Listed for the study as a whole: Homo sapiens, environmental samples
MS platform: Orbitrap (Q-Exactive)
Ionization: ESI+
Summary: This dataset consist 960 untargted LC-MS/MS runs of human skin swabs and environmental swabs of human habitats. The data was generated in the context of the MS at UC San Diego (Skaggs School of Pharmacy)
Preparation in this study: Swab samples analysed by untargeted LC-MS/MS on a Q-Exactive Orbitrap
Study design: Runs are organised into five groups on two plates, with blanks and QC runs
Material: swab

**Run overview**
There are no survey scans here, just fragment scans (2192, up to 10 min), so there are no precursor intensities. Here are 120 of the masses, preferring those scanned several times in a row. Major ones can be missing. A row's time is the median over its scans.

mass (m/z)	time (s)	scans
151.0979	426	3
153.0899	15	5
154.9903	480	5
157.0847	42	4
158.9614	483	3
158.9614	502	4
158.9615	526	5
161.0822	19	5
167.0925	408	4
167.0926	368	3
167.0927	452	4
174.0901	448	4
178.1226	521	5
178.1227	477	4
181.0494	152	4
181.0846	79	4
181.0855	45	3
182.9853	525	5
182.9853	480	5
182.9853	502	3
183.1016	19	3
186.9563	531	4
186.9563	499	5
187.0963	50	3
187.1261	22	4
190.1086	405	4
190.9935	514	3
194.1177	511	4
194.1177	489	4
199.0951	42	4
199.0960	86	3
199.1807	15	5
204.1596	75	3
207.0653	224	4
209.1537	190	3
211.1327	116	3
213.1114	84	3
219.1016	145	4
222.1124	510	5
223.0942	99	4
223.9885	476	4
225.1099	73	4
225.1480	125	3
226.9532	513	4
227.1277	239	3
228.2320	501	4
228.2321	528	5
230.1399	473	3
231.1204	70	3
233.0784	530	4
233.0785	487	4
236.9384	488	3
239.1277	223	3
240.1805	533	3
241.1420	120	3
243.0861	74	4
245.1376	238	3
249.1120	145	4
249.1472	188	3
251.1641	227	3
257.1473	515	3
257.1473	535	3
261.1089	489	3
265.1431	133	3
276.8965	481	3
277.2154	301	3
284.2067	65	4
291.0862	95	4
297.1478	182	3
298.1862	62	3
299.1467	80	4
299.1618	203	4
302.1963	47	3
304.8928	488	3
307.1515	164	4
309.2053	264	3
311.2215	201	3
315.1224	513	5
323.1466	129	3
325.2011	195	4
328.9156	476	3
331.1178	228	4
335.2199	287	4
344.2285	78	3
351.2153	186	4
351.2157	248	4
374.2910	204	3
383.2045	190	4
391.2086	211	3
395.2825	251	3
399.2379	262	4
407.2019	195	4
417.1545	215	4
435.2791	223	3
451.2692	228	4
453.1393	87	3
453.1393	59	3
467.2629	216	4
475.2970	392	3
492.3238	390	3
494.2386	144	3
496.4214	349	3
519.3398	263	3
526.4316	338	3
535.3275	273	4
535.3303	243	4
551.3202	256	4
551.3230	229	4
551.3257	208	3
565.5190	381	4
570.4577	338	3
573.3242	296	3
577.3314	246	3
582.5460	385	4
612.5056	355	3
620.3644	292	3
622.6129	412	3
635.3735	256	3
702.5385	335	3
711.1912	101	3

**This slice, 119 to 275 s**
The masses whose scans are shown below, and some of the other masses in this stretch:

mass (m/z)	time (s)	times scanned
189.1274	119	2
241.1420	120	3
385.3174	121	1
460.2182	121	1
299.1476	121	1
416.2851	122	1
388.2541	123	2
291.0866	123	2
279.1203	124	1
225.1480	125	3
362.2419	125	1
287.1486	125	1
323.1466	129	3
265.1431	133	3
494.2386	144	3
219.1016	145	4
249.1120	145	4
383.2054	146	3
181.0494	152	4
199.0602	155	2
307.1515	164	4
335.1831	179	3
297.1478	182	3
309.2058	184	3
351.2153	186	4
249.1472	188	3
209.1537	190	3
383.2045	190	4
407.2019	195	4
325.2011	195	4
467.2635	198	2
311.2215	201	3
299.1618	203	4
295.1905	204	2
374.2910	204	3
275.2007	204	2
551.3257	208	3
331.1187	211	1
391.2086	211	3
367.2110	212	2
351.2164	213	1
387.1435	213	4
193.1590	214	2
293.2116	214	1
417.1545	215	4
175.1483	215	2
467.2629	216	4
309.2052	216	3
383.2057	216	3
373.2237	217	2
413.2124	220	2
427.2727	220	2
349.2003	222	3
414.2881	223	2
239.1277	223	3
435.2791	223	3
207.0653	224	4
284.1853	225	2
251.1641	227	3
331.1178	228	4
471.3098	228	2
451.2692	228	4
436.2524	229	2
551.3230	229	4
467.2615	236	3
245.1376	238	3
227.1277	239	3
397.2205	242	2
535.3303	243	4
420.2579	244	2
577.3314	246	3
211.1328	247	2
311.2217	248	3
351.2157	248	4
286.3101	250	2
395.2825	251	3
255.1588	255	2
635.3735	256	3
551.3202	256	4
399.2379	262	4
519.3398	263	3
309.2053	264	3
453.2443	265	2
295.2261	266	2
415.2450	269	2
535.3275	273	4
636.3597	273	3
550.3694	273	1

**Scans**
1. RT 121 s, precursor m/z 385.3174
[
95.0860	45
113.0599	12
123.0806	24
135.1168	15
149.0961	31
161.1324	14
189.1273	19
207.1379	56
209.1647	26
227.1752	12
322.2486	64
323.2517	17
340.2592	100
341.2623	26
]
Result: Ranked ion formulas (unconfirmed): C20H41N4O3+, score 0.38. Precursor loses C2H7N to 340.2592. By mass alone: 161.1324 C12H17+, 149.0961 C10H13O+, 135.1168 C10H15+, 113.0599 C6H9O2+, 95.0860 C7H11+.

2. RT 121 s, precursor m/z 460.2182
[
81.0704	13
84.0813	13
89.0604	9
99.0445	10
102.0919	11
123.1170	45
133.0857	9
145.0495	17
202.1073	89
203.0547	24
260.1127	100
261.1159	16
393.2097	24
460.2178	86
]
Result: By mass alone: 123.1170 C9H15+, 102.0919 C5H12NO+, 99.0445 C5H7O2+, 89.0604 C4H9O2+, 84.0813 C5H10N+, 81.0704 C6H9+.

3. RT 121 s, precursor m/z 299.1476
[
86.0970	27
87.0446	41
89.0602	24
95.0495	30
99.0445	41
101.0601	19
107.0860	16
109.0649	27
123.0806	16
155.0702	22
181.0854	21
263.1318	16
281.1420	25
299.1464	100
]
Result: By mass alone: 155.0702 C8H11O3+, 109.0649 C7H9O+, 107.0860 C8H11+, 101.0601 C5H9O2+, 99.0445 C5H7O2+, 95.0495 C6H7O+, 89.0602 C4H9O2+, 87.0446 C4H7O2+, 86.0970 C5H12N+.

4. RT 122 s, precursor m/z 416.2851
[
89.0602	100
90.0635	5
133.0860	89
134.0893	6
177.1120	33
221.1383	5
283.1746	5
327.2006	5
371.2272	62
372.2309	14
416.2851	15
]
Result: C18H42NO9+; most likely C18H38O9 as [M+NH4]+. No structure assigned. (p = 0.84).
Ranked candidates for C18H38O9 [M+NH4]+: 3,6,9,12,15,18,21,24-octaoxahexacosan-1-ol, CCOCCOCCOCCOCCOCCOCCOCCOCCO: 41% | none of these: 59%
Peaks: 89.0602: C4H9O2+ | 133.0860: C6H13O3+ | 177.1120: C8H17O4+ | 221.1383: C10H21O5+ | 283.1746: C12H27O7+ | 327.2006: C14H31O8+ loss of C4H11NO | 371.2272: C16H35O9+ loss of C2H7N | 416.2851: C18H42NO9+ (precursor)

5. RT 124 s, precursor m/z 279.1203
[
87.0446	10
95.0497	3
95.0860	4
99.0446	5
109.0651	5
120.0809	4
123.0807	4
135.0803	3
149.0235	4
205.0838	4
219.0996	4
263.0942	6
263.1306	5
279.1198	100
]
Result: Precursor loses C2H4O2 to 219.0996. By mass alone: 120.0809 C8H10N+, 109.0651 C7H9O+, 99.0446 C5H7O2+, 95.0860 C7H11+, 95.0497 C6H7O+, 87.0446 C4H7O2+.

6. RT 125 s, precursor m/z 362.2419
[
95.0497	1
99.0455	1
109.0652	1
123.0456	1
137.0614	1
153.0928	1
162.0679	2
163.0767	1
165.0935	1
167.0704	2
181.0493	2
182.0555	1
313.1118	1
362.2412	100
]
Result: Best ion formula, uncertain: C18H33N3NaO3+. Another ion of the same compound would help confirm this.

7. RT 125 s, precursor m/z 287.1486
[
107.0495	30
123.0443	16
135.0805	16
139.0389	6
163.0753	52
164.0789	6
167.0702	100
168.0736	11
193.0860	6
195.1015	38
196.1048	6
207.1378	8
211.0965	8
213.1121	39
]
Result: C14H23O6+; most likely C14H22O6 as [M+H]+. No structure assigned. (p = 0.88).
Ranked candidates for C14H22O6 [M+H]+: COc1cc(CCCO)cc(OC)c1OC(CO)CO: 14% | none of these: 86%
Peaks: 107.0495: C7H7O+ | 123.0443: C7H7O2+ | 139.0389: C7H7O3+ | 167.0702: C9H11O3+ | 193.0860: C11H13O3+ | 195.1015: C11H15O3+ loss of C3H8O3 | 207.1378: C13H19O2+ loss of CH4O4 | 211.0965: C11H15O4+ loss of C3H8O2 | 213.1121: C11H17O4+ loss of C3H6O2

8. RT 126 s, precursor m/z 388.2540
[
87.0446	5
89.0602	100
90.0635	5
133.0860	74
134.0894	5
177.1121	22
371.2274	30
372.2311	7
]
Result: Likely Octaethylene glycol, OCCOCCOCCOCCOCCOCCOCCOCCO (C16H34O9, [M+NH4]+). (p = 0.88). Likely class: Organooxygen compounds.
Ranked candidates for C16H34O9 [M+NH4]+: Octaethylene glycol, OCCOCCOCCOCCOCCOCCOCCOCCO: 88% | none of these: 12%
Peaks: 87.0446: C4H7O2+ | 89.0602: C4H9O2+ | 133.0860: C6H13O3+ | 177.1121: C8H17O4+ | 371.2274: C16H35O9+ loss of NH3

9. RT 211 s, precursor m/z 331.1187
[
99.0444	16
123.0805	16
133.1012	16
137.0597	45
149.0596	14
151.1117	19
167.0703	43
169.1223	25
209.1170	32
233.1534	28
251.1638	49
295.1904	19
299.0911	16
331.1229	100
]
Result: By mass alone: 151.1117 C10H15O+, 133.1012 C10H13+, 99.0444 C5H7O2+.

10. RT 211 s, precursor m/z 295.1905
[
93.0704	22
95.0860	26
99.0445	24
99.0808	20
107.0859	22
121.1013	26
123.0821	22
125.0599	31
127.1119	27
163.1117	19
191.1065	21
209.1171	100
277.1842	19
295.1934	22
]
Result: C17H27O4+; most likely C17H26O4 as [M+H]+. No structure assigned. (p = 0.89).
Peaks: 93.0704: C7H9+ | 95.0860: C7H11+ | 99.0445: C5H7O2+ | 99.0808: C6H11O+ | 107.0859: C8H11+ | 121.1013: C9H13+ | 125.0599: C7H9O2+ | 127.1119: C8H15O+ | 163.1117: C11H15O+ | 191.1065: C12H15O2+ | 209.1171: C12H17O3+ loss of C5H10O | 295.1934: C17H27O4+ (precursor)

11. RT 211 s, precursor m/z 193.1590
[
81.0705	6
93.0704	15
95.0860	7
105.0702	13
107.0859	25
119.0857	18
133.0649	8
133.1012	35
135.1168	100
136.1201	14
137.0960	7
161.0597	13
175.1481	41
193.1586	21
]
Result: C13H21O+; most likely C13H20O as [M+H]+. No structure assigned. (p = 0.80).
Ranked candidates for C13H20O [M+H]+: Ionone, CC(=O)C=CC1C(C)=CCCC1(C)C: 10% | 1-(3-methyl-6-prop-1-en-2-ylcyclohex-2-en-1-yl)propan-2-one, C=C(C)C1CCC(C)=CC1CC(C)=O: 5% | pseudoionone, CC(=O)C=CC=C(C)CCC=C(C)C: 4% | none of these: 81%
Peaks: 81.0705: C6H9+ | 93.0704: C7H9+ | 95.0860: C7H11+ loss of C6H10O | 105.0702: C8H9+ loss of C5H12O | 107.0859: C8H11+ loss of C5H10O | 119.0857: C9H11+ loss of C4H10O | 133.1012: C10H13+ loss of C3H8O | 135.1168: C10H15+ loss of C3H6O | 137.0960: C9H13O+ loss of C4H8 | 175.1481: C13H19+ loss of H2O | 193.1586: C13H21O+ (precursor)

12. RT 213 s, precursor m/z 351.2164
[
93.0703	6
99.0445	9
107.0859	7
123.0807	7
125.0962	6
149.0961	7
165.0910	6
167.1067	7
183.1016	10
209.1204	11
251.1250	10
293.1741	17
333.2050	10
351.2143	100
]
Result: Precursor loses H2O to 333.2050. By mass alone: 149.0961 C10H13O+, 107.0859 C8H11+, 99.0445 C5H7O2+, 93.0703 C7H9+.

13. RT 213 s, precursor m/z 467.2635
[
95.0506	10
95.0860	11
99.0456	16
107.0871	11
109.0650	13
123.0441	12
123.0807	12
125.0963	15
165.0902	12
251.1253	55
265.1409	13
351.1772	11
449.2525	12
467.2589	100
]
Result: Precursor loses H2O to 449.2525. By mass alone: 123.0441 C7H7O2+, 109.0650 C7H9O+, 95.0860 C7H11+.

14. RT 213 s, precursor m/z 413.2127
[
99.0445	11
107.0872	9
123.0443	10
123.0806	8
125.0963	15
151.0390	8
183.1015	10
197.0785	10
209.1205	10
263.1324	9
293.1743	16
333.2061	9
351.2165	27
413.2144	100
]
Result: Best ion formula, uncertain: C19H34NaO8+. Another ion of the same compound would help confirm this. (p = 0.59).
Peaks: 99.0445: C5H7O2+ | 123.0443: C7H7O2+ | 151.0390: C8H7O3+ | 183.1015: C10H15O3+ | 197.0785: C8H14NaO4+ | 293.1743: C17H25O4+ | 413.2144: C19H34NaO8+ (precursor)

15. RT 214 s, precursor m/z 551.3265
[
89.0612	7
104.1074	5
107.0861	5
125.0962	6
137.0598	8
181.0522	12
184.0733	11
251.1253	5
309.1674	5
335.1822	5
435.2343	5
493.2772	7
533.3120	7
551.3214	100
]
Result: By mass alone: 107.0861 C8H11+, 104.1074 C5H14NO+.

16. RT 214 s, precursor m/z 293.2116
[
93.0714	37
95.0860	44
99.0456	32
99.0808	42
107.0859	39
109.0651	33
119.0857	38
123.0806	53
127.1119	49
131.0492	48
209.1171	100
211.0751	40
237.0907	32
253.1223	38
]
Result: C18H29O3+; most likely C18H28O3 as [M+H]+. No structure assigned. (p = 0.71).
Peaks: 95.0860: C7H11+ | 99.0808: C6H11O+ | 107.0859: C8H11+ | 109.0651: C7H9O+ | 119.0857: C9H11+ | 127.1119: C8H15O+ | 131.0492: C9H7O+ | 209.1171: C12H17O3+ loss of C6H12

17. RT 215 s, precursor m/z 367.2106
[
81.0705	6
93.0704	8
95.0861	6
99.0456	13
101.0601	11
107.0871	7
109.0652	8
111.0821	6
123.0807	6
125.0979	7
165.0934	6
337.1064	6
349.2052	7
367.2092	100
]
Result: By mass alone: 109.0652 C7H9O+, 101.0601 C5H9O2+, 95.0861 C7H11+, 93.0704 C7H9+, 81.0705 C6H9+.

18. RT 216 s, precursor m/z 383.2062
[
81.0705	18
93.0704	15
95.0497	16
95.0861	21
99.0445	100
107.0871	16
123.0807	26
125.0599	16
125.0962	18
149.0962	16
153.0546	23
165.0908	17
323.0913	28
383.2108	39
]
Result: Best ion formula, uncertain: C20H31O7+. Another ion of the same compound would help confirm this. (p = 0.69).
Peaks: 81.0705: C6H9+ | 93.0704: C7H9+ | 95.0497: C6H7O+ | 95.0861: C7H11+ | 99.0445: C5H7O2+ | 125.0599: C7H9O2+ | 149.0962: C10H13O+ | 153.0546: C8H9O3+ | 165.0908: C10H13O2+ | 383.2108: C20H31O7+ (precursor)

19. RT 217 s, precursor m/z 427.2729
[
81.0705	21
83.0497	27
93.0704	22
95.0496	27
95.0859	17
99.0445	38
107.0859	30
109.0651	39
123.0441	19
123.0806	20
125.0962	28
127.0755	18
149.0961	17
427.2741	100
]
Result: By mass alone: 149.0961 C10H13O+, 127.0755 C7H11O2+, 123.0441 C7H7O2+, 109.0651 C7H9O+, 107.0859 C8H11+, 99.0445 C5H7O2+, 95.0859 C7H11+, 95.0496 C6H7O+, 93.0704 C7H9+, 83.0497 C5H7O+, 81.0705 C6H9+.

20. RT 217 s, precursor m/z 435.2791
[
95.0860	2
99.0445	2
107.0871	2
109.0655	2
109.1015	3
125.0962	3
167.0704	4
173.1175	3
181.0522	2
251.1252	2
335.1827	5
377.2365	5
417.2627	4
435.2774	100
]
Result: By mass alone: 173.1175 C9H17O3+, 109.1015 C8H13+, 109.0655 C7H9O+, 99.0445 C5H7O2+, 95.0860 C7H11+.

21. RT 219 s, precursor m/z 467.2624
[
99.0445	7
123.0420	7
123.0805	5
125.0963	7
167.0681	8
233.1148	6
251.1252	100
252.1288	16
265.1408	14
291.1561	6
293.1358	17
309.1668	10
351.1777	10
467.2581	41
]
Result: Best ion formula, uncertain: C25H39O8+. This scan alone may not settle the call. Some main peaks are unassigned, so the spectrum may be mixed.

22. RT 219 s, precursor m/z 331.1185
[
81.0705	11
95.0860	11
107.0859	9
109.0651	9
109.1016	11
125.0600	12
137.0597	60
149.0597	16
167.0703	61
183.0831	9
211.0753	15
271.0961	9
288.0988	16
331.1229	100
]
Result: Ranked ion formulas (unconfirmed): C18H19O6+, score 0.51. If right, neutral C18H18O6, [M+H]+. Assuming C18H19O6+: assigned ions: 271.0961 C16H15O4+, 211.0753 C14H11O2+, 167.0703 C9H11O3+, 149.0597 C9H9O2+, 137.0597 C8H9O2+, 125.0600 C7H9O2+, 109.1016 C8H13+, 109.0651 C7H9O+, 107.0859 C8H11+, 95.0860 C7H11+, 81.0705 C6H9+.

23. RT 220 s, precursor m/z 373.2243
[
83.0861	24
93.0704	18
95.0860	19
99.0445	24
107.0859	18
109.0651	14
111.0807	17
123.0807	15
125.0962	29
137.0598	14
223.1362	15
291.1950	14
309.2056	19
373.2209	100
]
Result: By mass alone: 111.0807 C7H11O+, 109.0651 C7H9O+, 107.0859 C8H11+, 99.0445 C5H7O2+, 95.0860 C7H11+, 93.0704 C7H9+, 83.0861 C6H11+.

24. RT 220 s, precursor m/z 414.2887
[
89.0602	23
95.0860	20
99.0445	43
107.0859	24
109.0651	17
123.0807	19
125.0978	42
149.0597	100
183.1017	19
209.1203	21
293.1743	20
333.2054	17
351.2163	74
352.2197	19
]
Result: By mass alone: 109.0651 C7H9O+, 107.0859 C8H11+, 99.0445 C5H7O2+, 95.0860 C7H11+, 89.0602 C4H9O2+.

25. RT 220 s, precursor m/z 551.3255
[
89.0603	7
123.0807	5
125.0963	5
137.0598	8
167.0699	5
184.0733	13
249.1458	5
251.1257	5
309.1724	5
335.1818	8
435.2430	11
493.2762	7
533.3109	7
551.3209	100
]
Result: By mass alone: 89.0603 C4H9O2+.

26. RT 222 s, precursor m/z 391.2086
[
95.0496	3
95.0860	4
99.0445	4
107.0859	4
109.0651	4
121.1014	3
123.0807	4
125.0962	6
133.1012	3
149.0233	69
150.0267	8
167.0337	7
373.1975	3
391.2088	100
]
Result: By mass alone: 109.0651 C7H9O+, 107.0859 C8H11+, 99.0445 C5H7O2+, 95.0860 C7H11+.

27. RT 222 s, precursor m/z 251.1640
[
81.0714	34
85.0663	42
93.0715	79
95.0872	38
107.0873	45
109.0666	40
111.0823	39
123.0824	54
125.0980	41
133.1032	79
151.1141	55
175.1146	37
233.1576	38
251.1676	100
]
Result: Unknown.

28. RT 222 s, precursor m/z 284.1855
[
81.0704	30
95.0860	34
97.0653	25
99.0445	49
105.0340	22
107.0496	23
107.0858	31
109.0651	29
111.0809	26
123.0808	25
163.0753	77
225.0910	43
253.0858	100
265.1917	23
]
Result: C15H26NO4+; most likely C15H22O4 as [M+NH4]+. No structure assigned. (p = 0.89).
Peaks: 81.0704: C6H9+ | 95.0860: C7H11+ | 97.0653: C6H9O+ | 99.0445: C5H7O2+ | 105.0340: C7H5O+ | 107.0496: C7H7O+ | 107.0858: C8H11+ | 109.0651: C7H9O+ | 111.0809: C7H11O+

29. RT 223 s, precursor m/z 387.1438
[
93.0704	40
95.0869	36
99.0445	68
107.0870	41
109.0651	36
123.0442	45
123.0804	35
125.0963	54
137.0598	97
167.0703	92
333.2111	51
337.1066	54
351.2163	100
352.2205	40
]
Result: By mass alone: 123.0442 C7H7O2+, 109.0651 C7H9O+, 99.0445 C5H7O2+, 93.0704 C7H9+.

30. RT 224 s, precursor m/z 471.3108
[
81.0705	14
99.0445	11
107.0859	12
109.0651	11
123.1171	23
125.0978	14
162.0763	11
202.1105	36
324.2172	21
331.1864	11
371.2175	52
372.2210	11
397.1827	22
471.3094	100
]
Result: By mass alone: 162.0763 C6H12NO4+, 123.1171 C9H15+, 109.0651 C7H9O+, 107.0859 C8H11+, 99.0445 C5H7O2+, 81.0705 C6H9+.

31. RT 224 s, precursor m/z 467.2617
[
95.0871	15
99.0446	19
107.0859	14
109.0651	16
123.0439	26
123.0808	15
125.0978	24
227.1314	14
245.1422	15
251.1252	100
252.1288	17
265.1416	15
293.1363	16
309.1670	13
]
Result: By mass alone: 109.0651 C7H9O+, 107.0859 C8H11+, 99.0446 C5H7O2+.

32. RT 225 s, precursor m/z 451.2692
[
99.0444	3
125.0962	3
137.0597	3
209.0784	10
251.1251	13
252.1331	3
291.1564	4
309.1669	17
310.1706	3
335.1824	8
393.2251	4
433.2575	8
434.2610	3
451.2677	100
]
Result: By mass alone: 99.0444 C5H7O2+.

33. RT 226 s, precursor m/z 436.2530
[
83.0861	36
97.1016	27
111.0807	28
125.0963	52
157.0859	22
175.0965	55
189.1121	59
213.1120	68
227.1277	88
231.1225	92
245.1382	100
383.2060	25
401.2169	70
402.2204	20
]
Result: Best ion formula, uncertain: C20H38NO9+.
Peaks: 83.0861: C6H11+ | 97.1016: C7H13+ | 111.0807: C7H11O+ | 157.0859: C8H13O3+ | 175.0965: C8H15O4+ | 189.1121: C9H17O4+ | 213.1120: C11H17O4+ | 227.1277: C12H19O4+ | 231.1225: C11H19O5+ | 245.1382: C12H21O5+ | 383.2060: C20H31O7+ loss of 2 H2O + NH3 | 401.2169: C20H33O8+ loss of H2O + NH3

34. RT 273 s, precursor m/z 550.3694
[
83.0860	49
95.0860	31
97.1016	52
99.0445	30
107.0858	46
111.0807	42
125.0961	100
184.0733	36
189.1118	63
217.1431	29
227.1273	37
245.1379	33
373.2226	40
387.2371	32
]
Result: Ranked ion formulas (unconfirmed): C29H53NNaO7+, score 0.09. By mass alone: 111.0807 C7H11O+, 107.0858 C8H11+, 99.0445 C5H7O2+, 97.1016 C7H13+, 95.0860 C7H11+, 83.0860 C6H11+.

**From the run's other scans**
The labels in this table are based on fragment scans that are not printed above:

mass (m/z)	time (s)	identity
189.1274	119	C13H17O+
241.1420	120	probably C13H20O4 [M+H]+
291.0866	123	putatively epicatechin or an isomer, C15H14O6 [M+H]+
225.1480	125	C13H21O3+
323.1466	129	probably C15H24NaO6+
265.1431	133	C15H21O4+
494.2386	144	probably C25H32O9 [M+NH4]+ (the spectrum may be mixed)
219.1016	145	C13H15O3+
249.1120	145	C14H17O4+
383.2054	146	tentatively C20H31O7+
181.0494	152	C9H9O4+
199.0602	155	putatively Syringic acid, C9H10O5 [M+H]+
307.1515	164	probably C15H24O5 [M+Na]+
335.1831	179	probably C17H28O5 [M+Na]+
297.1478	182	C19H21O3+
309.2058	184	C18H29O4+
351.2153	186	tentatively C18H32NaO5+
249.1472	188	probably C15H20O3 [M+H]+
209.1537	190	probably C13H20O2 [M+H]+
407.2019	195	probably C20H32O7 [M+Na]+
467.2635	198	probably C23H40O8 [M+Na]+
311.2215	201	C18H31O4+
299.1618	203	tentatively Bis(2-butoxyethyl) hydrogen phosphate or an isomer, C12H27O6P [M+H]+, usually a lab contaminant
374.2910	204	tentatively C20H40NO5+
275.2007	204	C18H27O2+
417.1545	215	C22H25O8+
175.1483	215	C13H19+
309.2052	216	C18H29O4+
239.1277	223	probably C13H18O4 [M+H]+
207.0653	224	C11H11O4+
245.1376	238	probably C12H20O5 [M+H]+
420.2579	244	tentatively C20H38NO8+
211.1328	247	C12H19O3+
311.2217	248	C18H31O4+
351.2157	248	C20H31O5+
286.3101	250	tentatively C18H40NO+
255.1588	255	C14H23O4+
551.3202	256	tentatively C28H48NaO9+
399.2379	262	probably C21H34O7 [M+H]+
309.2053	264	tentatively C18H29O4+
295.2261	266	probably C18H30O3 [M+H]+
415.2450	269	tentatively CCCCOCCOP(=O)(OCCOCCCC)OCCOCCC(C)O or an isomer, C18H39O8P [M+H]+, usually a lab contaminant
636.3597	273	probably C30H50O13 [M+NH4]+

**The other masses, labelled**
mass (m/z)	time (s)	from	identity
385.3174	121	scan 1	no label
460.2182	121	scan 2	no label
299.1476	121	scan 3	no label
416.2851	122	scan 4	probably C18H38O9 [M+NH4]+, in a PEG-type series, so probably a contaminant
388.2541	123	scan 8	likely Octaethylene glycol, C16H34O9 [M+NH4]+, usually a lab contaminant
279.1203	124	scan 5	no label
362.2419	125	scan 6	tentatively C18H33N3NaO3+
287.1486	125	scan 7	probably C14H22O6 [M+H]+
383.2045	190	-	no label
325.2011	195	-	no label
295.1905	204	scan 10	probably C17H26O4 [M+H]+
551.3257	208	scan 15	no label
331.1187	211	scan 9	no label
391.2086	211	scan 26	no label
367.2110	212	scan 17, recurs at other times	no label (perhaps background, or a peak's tail)
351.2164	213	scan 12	no label
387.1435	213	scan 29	no label
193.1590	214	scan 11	probably C13H20O [M+H]+
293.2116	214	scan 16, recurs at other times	probably C18H28O3 [M+H]+ (perhaps background, or a peak's tail)
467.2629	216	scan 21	tentatively C25H39O8+ (the spectrum may be mixed)
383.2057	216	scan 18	tentatively C20H31O7+
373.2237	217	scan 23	no label
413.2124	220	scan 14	tentatively C19H34NaO8+
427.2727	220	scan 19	no label
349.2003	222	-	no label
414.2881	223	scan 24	no label
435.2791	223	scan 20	no label
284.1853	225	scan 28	probably C15H22O4 [M+NH4]+
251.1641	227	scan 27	no label
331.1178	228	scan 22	no label
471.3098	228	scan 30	no label
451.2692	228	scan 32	no label
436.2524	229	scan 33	tentatively C20H38NO9+
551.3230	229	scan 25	no label
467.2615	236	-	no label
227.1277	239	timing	probably [M+H-H2O]+ of the molecule that gives 245.1376 (C12H20O5)
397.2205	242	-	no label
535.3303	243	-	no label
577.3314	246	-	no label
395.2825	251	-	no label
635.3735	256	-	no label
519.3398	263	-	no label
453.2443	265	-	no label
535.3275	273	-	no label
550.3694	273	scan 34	no label

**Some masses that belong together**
- At 238 s, 2 masses probably come from one molecule, C12H20O5: 245.1376 [M+H]+ and 227.1277 [M+H-H2O]+.